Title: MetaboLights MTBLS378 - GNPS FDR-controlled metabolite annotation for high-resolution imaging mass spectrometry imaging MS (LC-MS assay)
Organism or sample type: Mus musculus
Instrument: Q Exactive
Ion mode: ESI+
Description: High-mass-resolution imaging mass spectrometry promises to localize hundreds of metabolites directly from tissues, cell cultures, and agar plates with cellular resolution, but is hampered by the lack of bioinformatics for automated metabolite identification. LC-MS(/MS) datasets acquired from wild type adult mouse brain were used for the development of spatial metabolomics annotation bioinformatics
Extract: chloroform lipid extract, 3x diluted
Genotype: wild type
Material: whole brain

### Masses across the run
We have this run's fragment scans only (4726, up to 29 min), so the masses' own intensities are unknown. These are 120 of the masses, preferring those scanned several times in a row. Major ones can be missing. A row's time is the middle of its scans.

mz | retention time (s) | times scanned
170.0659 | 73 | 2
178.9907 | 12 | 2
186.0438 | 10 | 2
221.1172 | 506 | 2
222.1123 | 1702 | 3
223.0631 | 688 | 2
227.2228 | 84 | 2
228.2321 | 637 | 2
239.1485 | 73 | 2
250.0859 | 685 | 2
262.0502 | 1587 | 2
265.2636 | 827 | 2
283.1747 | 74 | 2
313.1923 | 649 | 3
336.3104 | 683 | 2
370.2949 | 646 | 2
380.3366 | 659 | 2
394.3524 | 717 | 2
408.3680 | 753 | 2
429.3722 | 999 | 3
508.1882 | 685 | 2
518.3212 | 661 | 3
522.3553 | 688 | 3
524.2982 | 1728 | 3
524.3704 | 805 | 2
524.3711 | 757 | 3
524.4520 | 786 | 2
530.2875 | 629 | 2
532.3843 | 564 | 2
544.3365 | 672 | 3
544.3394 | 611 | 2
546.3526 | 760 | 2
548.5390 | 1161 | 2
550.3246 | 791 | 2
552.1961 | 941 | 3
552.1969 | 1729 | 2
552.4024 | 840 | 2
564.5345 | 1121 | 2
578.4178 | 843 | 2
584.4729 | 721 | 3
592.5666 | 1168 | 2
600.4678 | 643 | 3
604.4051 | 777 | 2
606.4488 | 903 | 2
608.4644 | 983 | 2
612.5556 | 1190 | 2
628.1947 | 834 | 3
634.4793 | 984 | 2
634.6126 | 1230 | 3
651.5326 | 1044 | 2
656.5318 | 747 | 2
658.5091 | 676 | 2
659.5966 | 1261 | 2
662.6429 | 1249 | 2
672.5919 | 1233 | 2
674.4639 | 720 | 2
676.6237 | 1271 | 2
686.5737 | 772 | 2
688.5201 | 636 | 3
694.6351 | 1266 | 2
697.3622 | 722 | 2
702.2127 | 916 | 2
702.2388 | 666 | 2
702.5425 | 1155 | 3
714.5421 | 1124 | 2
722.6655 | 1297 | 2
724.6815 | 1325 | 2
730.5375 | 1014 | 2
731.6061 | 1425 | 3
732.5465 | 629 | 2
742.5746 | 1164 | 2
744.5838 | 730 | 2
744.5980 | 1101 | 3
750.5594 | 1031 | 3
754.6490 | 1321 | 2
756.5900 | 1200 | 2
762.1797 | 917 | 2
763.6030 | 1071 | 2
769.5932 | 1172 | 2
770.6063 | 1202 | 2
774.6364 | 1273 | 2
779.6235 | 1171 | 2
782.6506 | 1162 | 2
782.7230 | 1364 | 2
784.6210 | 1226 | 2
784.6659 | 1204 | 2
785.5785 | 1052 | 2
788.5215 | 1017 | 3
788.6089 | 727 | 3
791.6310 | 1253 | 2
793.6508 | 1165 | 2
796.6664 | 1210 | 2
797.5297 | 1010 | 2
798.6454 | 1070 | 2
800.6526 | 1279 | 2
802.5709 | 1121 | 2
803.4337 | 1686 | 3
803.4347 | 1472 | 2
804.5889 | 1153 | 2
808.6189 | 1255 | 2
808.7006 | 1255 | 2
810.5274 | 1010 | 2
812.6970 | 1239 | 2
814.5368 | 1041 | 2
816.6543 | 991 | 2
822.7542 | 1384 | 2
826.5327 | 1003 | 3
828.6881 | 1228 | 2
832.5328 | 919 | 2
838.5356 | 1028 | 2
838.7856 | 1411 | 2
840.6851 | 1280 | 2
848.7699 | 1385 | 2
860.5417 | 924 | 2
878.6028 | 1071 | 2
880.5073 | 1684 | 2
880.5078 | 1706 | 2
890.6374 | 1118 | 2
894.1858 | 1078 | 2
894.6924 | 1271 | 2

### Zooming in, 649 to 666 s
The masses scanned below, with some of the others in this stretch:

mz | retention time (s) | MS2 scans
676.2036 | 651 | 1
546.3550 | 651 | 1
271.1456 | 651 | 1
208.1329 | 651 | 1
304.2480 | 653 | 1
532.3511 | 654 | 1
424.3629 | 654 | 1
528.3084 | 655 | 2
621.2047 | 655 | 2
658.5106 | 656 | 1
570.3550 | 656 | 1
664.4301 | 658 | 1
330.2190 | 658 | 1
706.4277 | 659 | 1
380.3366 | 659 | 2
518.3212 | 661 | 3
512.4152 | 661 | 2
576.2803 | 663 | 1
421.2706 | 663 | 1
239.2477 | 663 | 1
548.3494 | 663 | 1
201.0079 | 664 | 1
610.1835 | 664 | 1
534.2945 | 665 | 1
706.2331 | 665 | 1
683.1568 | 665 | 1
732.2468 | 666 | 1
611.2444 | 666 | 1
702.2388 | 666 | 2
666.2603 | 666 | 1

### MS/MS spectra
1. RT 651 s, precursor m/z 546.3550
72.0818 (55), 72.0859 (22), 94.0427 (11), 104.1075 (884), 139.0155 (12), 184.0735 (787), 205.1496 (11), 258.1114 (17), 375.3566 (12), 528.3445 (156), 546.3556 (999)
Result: Lipid: LPC 20:3 (C28H52NO7P, [M+H]+). The chain is known only by its carbons and double bonds.
Peaks:
- 104.1075: C5H14NO+
- 528.3445: C28H51NO6P+ loss of H2O
- 546.3556: C28H53NO7P+ (precursor)

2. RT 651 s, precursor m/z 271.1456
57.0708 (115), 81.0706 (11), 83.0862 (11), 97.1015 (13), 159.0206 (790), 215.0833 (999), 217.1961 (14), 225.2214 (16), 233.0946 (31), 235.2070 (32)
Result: Likely formula C14H23O3P ([M+H]+, ion C14H24O3P+). Likely class: Benzene and substituted derivatives.
Peaks:
- 57.0708: C4H9+
- 159.0206: C6H8O3P+ loss of C8H16
- 215.0833: C10H16O3P+ loss of C4H8
Structure candidates for C14H23O3P [M+H]+, most likely first:
- (2,4-ditert-butylphenyl) dihydrogen phosphite, CC(C)(C)c1ccc(OP(O)O)c(C(C)(C)C)c1 (19%)
- other (81%)

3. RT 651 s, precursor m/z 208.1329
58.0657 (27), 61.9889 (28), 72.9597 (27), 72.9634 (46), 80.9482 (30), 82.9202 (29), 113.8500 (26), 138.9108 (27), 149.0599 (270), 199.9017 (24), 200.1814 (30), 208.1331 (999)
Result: Ion formula probably C12H18NO2+.
Peaks:
- 58.0657: C3H8N+ loss of C9H10O2
- 149.0599: C9H9O2+ loss of C3H9N
- 208.1331: C12H18NO2+ (precursor)

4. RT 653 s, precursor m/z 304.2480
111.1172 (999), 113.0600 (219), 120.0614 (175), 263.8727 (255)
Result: Composition C16H34NO4+; not identified further.
Peaks:
- 111.1172: C8H15+ loss of C8H19NO4
- 113.0600: C6H9O2+
Structure candidates for C16H30O4 [M+NH4]+, most likely first:
- 2,2,4-Trimethyl-1,3-pentadienol diisobutyrate, CC(C)C(=O)OCC(C)(C)C(OC(=O)C(C)C)C(C)C (41%)
- other (59%)

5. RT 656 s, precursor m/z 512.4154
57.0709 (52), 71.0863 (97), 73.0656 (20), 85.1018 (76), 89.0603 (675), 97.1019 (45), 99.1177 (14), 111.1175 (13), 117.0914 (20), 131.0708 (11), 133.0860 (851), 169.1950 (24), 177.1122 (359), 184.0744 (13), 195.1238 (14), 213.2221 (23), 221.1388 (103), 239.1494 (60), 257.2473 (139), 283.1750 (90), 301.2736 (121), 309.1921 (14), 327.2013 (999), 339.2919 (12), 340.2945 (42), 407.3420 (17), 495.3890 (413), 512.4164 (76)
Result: Level 3: related to the [M+NH4]+ ion of Polidocanol, CCCCCCCCCCCCOCCOCCOCCOCCOCCOCCOCCOCCOCCO, with -C4H8O2 (-88.0524 Da). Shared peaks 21, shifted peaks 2. That gives C26H54O8 ([M+NH4]+). The formula is firmer than the structure.
Peaks:
- 71.0863: C5H11+
- 73.0656: C4H9O+
- 85.1018: C6H13+
- 89.0603: C4H9O2+
- 97.1019: C7H13+
- 99.1177: C7H15+
- 111.1175: C8H15+
- 117.0914: C6H13O2+
- 131.0708: C6H11O3+
- 133.0860: C6H13O3+
- 169.1950: C12H25+
- 177.1122: C8H17O4+
- 213.2221: C14H29O+
- 221.1388: C10H21O5+
- 239.1494: C10H23O6+
- 257.2473: C16H33O2+
- 283.1750: C12H27O7+
- 327.2013: C14H31O8+ loss of C12H27N
- 495.3890: C26H55O8+ loss of NH3
- 512.4164: C26H58NO8+ (precursor)

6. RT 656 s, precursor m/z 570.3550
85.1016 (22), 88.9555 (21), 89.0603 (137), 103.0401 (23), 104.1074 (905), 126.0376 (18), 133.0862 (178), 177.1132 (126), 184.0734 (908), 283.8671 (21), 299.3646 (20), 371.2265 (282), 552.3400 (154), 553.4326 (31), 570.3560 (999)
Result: Fragments are those of a lysophosphatidylcholine. Mass fits LPC 22:5, C30H52NO7P, as [M+H]+. Double-bond position and branching are not determined.
Peaks:
- 104.1074: C5H14NO+
- 570.3560: C30H53NO7P+ (precursor)

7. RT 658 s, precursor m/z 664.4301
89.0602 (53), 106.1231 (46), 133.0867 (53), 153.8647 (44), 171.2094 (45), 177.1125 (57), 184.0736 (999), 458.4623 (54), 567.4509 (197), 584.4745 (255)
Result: Formula only (level 4): ion C37H63NO7P+; adduct uncertain.

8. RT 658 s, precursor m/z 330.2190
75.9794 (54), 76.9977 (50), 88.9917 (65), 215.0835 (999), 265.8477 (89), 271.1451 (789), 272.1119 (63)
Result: Ion formula probably C17H33NO3P+. Another ion of the same compound would help confirm this.
Peaks:
- 215.0835: C10H16O3P+ loss of C7H17N
- 271.1451: C14H24O3P+ loss of C3H9N

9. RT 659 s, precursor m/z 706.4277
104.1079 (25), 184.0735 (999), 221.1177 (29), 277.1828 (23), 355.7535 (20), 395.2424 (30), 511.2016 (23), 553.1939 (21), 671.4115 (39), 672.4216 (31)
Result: Ion formula probably C35H65NO11P+.

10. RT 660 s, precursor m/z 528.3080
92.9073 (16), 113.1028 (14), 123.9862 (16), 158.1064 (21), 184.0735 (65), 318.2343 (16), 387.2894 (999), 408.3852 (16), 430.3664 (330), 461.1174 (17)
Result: Ion formula probably C27H47NO7P+. Likely class: Glycerophospholipids.
Peaks:
- 387.2894: C25H39O3+ loss of C2H8NO4P

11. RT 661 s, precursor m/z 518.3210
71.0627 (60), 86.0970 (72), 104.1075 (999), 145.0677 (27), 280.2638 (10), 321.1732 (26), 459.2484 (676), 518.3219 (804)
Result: Lipid LPC 16:0 (C24H50NO7P, [M+Na]+); chains and positions are not fixed.
Peaks:
- 86.0970: C5H12N+
- 104.1075: C5H14NO+
- 459.2484: C21H41NaO7P+ loss of C3H9N
- 518.3219: C24H50NNaO7P+ (precursor)

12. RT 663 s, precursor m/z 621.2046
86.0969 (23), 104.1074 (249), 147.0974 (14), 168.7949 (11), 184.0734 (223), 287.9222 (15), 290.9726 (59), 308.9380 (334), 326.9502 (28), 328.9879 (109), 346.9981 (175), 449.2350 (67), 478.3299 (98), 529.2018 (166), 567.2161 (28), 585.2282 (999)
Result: Neutral losses: HCl to 585.2282. Low-mass fragments fit 104.1074 C5H14NO+.

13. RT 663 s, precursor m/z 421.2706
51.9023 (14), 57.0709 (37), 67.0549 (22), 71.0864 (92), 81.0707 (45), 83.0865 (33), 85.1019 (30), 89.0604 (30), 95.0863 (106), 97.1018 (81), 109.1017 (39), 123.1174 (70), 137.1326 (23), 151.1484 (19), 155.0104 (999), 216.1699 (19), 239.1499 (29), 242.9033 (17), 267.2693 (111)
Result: Ion formula probably C21H42O6P+.
Peaks:
- 71.0864: C5H11+
- 81.0707: C6H9+
- 95.0863: C7H11+
- 97.1018: C7H13+
- 123.1174: C9H15+
- 155.0104: C3H8O5P+
- 267.2693: C18H35O+ loss of C3H7O5P
Structure candidates for C21H41O6P [M+H]+, most likely first:
- CPA(18:0/0:0), CCCCCCCCCCCCCCCCCC(=O)OCC1COP(=O)(O)O1 (23%)
- other (77%)

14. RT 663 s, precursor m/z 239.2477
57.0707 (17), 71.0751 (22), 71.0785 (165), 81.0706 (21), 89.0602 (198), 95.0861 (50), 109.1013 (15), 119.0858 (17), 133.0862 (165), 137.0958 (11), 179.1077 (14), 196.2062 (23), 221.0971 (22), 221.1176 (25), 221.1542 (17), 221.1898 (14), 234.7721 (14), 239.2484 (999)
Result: Low-mass fragments fit 109.1013 C8H13+, 95.0861 C7H11+, 81.0706 C6H9+.

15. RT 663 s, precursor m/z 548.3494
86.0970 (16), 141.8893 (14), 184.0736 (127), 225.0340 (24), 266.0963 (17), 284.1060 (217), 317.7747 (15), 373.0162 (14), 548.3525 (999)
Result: Low-mass fragments fit 86.0970 C5H12N+. Candidate ion formulas, none certain: C31H51NO5P+, score 0.29.

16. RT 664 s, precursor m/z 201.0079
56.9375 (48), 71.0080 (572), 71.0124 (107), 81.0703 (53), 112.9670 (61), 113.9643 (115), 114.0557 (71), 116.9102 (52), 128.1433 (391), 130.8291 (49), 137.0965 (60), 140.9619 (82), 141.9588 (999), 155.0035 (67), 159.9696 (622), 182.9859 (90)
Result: Likely inorganic or metal-containing ion.

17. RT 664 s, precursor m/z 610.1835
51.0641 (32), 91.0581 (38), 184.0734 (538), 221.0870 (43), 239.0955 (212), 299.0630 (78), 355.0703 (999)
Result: Likely siloxane background ion.

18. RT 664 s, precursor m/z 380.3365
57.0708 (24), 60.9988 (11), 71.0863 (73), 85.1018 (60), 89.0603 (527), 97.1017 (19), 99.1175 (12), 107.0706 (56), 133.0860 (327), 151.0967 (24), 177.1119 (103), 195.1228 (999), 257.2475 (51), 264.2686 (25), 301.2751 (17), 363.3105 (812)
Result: Likely 3,6,9,12-Tetraoxatetracosan-1-ol, CCCCCCCCCCCCOCCOCCOCCOCCO or a close isomer (C20H42O5, [M+NH4]+). Likely class: Organooxygen compounds.
Peaks:
- 71.0863: C5H11+
- 85.1018: C6H13+
- 107.0706: C4H11O3+
- 195.1228: C8H19O5+ loss of C12H27N
- 363.3105: C20H43O5+ loss of NH3

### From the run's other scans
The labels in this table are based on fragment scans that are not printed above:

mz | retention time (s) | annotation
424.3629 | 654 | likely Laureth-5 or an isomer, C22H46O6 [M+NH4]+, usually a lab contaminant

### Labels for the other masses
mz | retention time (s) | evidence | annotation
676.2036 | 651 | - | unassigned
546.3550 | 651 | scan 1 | LPC 20:3, C28H52NO7P [M+H]+
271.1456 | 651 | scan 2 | probably C14H23O3P [M+H]+
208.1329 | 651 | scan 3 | tentatively C12H18NO2+
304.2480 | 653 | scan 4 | C16H34NO4+
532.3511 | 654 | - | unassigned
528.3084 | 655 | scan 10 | tentatively C27H47NO7P+
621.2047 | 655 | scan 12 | unassigned
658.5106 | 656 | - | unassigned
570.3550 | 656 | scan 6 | LPC 22:5, C30H52NO7P [M+H]+
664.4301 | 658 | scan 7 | C37H63NO7P+
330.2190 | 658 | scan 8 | tentatively C17H33NO3P+
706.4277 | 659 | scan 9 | tentatively C35H65NO11P+
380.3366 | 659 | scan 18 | likely 3,6,9,12-Tetraoxatetracosan-1-ol or an isomer, C20H42O5 [M+NH4]+, usually a lab contaminant
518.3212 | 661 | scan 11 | LPC 16:0, C24H50NO7P [M+Na]+
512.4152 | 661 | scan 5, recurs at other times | probably C26H54O8 [M+NH4]+ (perhaps background, or a peak's tail)
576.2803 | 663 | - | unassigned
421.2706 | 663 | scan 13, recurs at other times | tentatively C21H42O6P+ (perhaps background, or a peak's tail)
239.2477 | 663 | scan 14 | unassigned
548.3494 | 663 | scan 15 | unassigned
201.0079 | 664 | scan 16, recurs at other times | probably an inorganic or metal-containing ion (perhaps background, or a peak's tail)
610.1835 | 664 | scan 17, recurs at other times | probably a siloxane background ion (perhaps background, or a peak's tail)
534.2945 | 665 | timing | probably [M+K]+ of the molecule that gives 518.3212 (LPC 16:0)
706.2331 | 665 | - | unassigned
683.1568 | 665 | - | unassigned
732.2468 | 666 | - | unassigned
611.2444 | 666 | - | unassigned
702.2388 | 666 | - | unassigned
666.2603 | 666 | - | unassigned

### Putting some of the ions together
- At 661 s, 2 masses probably come from one molecule, LPC 16:0 (C24H50NO7P): 518.3212 [M+Na]+ and 534.2945 [M+K]+.